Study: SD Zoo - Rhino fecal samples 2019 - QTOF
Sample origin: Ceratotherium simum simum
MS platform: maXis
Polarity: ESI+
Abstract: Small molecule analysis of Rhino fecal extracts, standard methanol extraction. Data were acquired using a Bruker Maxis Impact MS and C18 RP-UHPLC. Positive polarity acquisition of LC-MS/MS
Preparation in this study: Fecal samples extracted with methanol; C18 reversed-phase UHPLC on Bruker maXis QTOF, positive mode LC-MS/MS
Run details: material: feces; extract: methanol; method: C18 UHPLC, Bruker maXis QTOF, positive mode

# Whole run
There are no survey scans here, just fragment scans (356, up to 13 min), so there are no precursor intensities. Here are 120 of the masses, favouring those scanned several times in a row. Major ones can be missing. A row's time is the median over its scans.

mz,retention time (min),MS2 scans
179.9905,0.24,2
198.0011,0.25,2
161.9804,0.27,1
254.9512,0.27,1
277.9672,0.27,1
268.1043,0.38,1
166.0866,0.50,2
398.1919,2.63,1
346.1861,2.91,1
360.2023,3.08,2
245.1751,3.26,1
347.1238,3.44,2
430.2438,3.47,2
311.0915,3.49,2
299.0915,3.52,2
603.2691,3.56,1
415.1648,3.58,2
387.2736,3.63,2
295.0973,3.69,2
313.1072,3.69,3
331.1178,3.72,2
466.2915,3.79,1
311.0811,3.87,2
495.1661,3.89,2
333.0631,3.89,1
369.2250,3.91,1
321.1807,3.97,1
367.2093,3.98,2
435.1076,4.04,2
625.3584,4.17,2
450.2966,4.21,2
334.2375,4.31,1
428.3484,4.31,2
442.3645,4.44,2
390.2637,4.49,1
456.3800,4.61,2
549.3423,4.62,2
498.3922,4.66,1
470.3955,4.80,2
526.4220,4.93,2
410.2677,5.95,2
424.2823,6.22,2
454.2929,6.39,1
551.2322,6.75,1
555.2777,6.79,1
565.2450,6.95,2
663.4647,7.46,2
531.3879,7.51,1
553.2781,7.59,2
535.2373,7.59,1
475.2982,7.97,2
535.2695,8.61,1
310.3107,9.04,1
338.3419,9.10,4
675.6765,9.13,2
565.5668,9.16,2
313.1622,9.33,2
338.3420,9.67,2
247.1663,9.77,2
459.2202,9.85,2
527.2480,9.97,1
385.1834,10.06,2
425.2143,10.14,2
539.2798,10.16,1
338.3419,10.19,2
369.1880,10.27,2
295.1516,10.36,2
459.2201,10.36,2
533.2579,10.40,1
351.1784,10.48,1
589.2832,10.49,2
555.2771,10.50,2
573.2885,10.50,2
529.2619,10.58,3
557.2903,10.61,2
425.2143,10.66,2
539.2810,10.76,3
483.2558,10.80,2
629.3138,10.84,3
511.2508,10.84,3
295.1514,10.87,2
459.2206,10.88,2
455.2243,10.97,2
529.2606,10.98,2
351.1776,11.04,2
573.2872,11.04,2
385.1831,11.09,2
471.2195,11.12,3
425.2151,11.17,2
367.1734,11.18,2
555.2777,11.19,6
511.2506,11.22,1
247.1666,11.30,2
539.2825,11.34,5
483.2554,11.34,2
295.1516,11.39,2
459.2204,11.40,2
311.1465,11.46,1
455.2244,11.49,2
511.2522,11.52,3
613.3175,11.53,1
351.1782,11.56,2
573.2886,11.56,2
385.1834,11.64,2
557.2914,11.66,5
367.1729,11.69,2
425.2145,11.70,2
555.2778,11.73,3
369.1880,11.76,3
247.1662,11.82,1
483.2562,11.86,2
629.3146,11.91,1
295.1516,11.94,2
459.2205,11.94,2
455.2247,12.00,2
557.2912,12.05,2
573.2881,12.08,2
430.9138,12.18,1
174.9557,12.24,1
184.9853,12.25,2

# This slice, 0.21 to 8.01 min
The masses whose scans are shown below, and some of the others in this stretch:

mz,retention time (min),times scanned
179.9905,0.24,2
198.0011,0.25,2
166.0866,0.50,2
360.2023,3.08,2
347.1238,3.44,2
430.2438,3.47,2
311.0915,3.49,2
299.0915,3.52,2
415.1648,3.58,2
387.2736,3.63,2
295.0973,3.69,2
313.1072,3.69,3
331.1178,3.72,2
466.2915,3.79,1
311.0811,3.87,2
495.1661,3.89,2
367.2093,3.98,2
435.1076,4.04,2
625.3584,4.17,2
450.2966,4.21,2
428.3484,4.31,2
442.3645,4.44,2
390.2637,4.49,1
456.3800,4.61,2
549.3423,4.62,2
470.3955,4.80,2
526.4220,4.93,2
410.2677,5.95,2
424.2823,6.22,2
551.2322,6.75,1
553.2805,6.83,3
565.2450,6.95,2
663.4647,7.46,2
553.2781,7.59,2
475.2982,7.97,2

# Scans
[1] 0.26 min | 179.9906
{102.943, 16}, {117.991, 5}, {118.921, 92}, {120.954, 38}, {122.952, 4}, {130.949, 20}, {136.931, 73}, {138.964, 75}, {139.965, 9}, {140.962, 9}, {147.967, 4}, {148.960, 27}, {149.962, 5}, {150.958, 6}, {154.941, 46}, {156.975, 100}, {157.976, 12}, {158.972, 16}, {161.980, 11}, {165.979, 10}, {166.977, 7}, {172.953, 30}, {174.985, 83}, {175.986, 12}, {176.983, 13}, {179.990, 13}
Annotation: Reads as inorganic or metal-containing ion.

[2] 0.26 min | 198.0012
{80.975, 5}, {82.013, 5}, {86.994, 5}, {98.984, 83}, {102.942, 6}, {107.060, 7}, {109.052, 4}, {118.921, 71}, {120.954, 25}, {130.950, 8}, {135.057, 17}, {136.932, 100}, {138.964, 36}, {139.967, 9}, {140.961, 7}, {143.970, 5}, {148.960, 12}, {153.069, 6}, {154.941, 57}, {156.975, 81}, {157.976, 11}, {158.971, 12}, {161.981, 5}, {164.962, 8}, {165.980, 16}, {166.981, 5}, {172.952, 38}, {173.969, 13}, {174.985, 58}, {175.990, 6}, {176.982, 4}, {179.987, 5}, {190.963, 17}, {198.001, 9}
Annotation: Reads as inorganic or metal-containing ion.

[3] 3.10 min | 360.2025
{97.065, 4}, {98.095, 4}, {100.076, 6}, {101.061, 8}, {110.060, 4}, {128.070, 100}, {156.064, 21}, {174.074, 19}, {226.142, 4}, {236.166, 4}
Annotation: Peaks explained: 236.166 C14H22NO2+, 128.070 C6H10NO2+, 100.076 C5H10NO+, 97.065 C6H9O+. Ion C17H30NO7+, likely [M+H]+ of C17H29NO7; structure open. Class: Carboxylic acids and derivatives.

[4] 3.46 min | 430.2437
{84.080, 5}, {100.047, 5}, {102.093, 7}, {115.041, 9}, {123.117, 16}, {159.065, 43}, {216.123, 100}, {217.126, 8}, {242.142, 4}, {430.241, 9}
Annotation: Assigned ions: 216.123 C10H18NO4+, 159.065 C7H11O4+, 123.117 C9H15+, 84.080 C5H10N+. Likely COC(=O)CCC(=O)OCCN1C(C)(C)CC(OC(=O)CCC(=O)OC)CC1(C)C (C21H35NO8, [M+H]+).
Structure candidates for C21H35NO8 [M+H]+, most likely first: COC(=O)CCC(=O)OCCN1C(C)(C)CC(OC(=O)CCC(=O)OC)CC1(C)C, p=0.77; not listed, p=0.23

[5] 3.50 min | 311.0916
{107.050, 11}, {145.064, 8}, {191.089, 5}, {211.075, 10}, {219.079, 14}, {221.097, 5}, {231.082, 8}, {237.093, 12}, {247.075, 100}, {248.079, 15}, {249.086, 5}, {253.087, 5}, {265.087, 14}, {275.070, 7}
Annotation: Ion C18H15O5+, likely [M+H]+ of C18H14O5; structure open.

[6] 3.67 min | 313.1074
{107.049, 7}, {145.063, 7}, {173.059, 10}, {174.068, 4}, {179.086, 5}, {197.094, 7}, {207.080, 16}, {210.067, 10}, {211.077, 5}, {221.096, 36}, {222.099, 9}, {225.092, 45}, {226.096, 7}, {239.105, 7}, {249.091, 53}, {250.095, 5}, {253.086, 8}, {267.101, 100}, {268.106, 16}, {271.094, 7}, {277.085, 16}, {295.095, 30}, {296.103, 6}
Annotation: Ion C18H17O5+, likely [M+H]+ of C18H16O5; structure open.

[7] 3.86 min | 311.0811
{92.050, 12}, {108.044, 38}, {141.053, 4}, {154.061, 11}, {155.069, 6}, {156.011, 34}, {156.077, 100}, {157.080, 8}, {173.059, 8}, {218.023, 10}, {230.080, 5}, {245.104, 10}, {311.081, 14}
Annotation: Assigned ions: 245.104 C12H13N4O2+, 156.077 C6H10N3O2+, 156.011 C6H6NO2S+, 154.061 C6H8N3O2+, 108.044 C6H6NO+, 92.050 C6H6N+. Likely Sulfadimethoxine, COc1cc(NS(=O)(=O)c2ccc(N)cc2)nc(OC)n1 (C12H14N4O4S, [M+H]+). Class: Benzene and substituted derivatives.
Structure candidates for C12H14N4O4S [M+H]+, most likely first: Sulfadimethoxine, COc1cc(NS(=O)(=O)c2ccc(N)cc2)nc(OC)n1, p=0.79; sulphamoprine, COc1cc(OC)nc(NS(=O)(=O)c2ccc(N)cc2)n1, p=0.09; Sulfadoxine, COc1ncnc(NS(=O)(=O)c2ccc(N)cc2)c1OC, p=0.05; not listed, p=0.07

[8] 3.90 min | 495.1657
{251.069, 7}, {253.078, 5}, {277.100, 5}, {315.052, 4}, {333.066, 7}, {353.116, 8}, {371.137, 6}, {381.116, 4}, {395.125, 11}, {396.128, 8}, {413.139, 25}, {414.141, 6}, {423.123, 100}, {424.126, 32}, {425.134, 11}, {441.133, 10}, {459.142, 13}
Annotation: Best ion formula, uncertain: C27H27O9+. Another ion of the same compound would help confirm this.

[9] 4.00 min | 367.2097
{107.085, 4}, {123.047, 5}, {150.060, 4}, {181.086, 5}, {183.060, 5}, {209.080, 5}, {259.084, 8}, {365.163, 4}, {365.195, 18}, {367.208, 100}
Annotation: Best ion formula, uncertain: C18H32NaO6+. A better scan would help confirm this.

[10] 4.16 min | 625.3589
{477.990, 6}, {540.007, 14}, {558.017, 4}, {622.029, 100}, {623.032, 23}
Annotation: Ion formula C34H49N4O7+; adduct and structure open. A better scan would help confirm this. Much of the strong signal is not assigned to this ion.

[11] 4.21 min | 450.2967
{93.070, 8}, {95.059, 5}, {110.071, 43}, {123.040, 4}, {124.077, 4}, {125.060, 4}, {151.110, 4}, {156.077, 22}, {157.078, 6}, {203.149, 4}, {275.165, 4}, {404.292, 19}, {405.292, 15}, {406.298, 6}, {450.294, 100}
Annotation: Ion C24H40N3O5+, likely [M+H]+ of C24H39N3O5; structure open.

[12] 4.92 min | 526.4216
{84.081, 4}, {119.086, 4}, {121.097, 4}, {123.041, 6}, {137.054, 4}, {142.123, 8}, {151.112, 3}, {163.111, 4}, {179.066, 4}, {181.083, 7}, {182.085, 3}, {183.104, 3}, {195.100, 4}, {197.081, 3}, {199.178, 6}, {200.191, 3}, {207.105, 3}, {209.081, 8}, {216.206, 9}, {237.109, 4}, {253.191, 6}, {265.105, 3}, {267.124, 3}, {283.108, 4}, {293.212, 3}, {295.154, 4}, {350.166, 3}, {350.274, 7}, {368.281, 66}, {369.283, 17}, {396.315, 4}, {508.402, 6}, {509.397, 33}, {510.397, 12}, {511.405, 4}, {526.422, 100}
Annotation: Peaks explained: 509.397 C29H53N2O5+, 368.281 C21H38NO4+. Best ion formula, uncertain: C29H56N3O5+.

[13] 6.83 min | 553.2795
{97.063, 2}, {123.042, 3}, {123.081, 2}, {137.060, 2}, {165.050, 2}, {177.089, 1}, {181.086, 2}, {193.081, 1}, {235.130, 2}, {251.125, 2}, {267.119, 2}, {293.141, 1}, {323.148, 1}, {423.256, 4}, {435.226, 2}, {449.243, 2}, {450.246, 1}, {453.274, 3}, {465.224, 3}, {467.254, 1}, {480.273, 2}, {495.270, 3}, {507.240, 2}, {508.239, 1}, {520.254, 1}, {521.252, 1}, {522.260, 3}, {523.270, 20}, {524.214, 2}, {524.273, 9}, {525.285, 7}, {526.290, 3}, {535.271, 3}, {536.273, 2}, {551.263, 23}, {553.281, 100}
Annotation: Best ion formula, uncertain: C30H42NaO8+. A better scan would help confirm this.

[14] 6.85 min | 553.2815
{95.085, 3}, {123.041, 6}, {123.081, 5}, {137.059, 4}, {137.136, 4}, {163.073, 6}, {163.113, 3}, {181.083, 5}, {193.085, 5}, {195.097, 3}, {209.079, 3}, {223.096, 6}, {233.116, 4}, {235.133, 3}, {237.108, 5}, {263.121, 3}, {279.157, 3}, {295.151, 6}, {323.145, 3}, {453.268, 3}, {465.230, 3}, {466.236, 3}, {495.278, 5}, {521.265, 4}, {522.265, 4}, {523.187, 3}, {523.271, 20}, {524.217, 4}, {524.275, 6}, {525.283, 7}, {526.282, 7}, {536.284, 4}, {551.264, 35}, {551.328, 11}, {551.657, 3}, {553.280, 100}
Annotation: Best ion formula, uncertain: C30H42NaO8+. A better scan would help confirm this.

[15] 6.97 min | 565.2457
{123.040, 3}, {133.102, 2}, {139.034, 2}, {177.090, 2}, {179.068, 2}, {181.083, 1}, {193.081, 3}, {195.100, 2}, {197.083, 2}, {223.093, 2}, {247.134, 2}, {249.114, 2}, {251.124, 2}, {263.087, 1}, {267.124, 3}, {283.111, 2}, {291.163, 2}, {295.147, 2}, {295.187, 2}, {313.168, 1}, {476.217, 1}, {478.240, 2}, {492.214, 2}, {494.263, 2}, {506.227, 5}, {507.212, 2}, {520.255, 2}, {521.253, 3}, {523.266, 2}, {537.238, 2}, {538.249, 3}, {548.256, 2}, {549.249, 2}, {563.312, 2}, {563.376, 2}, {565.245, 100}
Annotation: Best ion formula, uncertain: C33H33N4O5+. Class: Tetrapyrroles and derivatives. A better scan would help confirm this.

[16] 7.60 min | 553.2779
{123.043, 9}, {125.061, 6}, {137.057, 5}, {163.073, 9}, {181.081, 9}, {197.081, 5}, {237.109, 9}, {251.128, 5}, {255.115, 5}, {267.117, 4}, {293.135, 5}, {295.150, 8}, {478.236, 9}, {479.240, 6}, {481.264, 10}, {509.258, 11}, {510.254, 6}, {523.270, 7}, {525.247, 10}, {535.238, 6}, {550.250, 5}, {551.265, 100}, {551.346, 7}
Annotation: Best ion formula, uncertain: C30H42NaO8+.

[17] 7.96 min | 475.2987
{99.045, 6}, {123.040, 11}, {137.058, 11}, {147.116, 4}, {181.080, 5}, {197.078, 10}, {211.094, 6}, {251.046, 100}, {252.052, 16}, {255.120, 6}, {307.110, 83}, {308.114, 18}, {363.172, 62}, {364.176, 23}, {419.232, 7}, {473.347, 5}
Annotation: Fragment formulas: 307.110 C16H20O4P+, 251.046 C12H12O4P+. Ion C28H44O4P+, likely [M+H]+ of C28H43O4P; structure open. Class: Organic phosphoric acids and derivatives.

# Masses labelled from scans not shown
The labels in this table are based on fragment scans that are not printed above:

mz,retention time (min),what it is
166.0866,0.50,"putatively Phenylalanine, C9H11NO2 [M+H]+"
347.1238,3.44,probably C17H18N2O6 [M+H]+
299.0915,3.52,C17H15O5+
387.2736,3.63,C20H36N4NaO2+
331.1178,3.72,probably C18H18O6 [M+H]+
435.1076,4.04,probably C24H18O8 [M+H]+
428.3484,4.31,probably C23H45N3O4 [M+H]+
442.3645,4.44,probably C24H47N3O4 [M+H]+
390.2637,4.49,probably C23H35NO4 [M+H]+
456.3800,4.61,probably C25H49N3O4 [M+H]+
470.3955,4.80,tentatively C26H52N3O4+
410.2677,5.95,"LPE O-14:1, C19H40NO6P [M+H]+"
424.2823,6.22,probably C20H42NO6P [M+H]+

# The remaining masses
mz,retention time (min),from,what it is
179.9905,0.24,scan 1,probably an inorganic or metal-containing ion
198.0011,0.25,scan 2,probably an inorganic or metal-containing ion
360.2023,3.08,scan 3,probably C17H29NO7 [M+H]+
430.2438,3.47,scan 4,"likely COC(=O)CCC(=O)OCCN1C(C)(C)CC(OC(=O)CCC(=O)OC)CC1(C)C, C21H35NO8 [M+H]+, usually a lab contaminant"
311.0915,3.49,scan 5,probably C18H14O5 [M+H]+
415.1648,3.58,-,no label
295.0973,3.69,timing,probably [M+H-2H2O]+ of the molecule that gives 331.1178 (C18H18O6)
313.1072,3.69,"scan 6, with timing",probably [M+H-H2O]+ of the molecule that gives 331.1178 (C18H18O6)
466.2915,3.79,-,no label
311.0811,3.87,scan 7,"likely Sulfadimethoxine, C12H14N4O4S [M+H]+, often an added standard"
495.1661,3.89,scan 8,tentatively C27H27O9+
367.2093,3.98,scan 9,tentatively C18H32NaO6+
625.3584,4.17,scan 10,probably C34H49N4O7+ (the spectrum may be mixed)
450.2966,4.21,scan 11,probably C24H39N3O5 [M+H]+
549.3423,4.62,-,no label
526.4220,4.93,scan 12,tentatively C29H56N3O5+
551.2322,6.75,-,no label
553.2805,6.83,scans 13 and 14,tentatively C30H42NaO8+
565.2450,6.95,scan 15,tentatively C33H33N4O5+
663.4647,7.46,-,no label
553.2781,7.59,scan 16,tentatively C30H42NaO8+
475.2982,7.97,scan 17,probably C28H43O4P [M+H]+

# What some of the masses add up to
- At 3.72 min, 3 masses probably come from one molecule, C18H18O6: 331.1178 [M+H]+, 313.1072 [M+H-H2O]+ and 295.0973 [M+H-2H2O]+.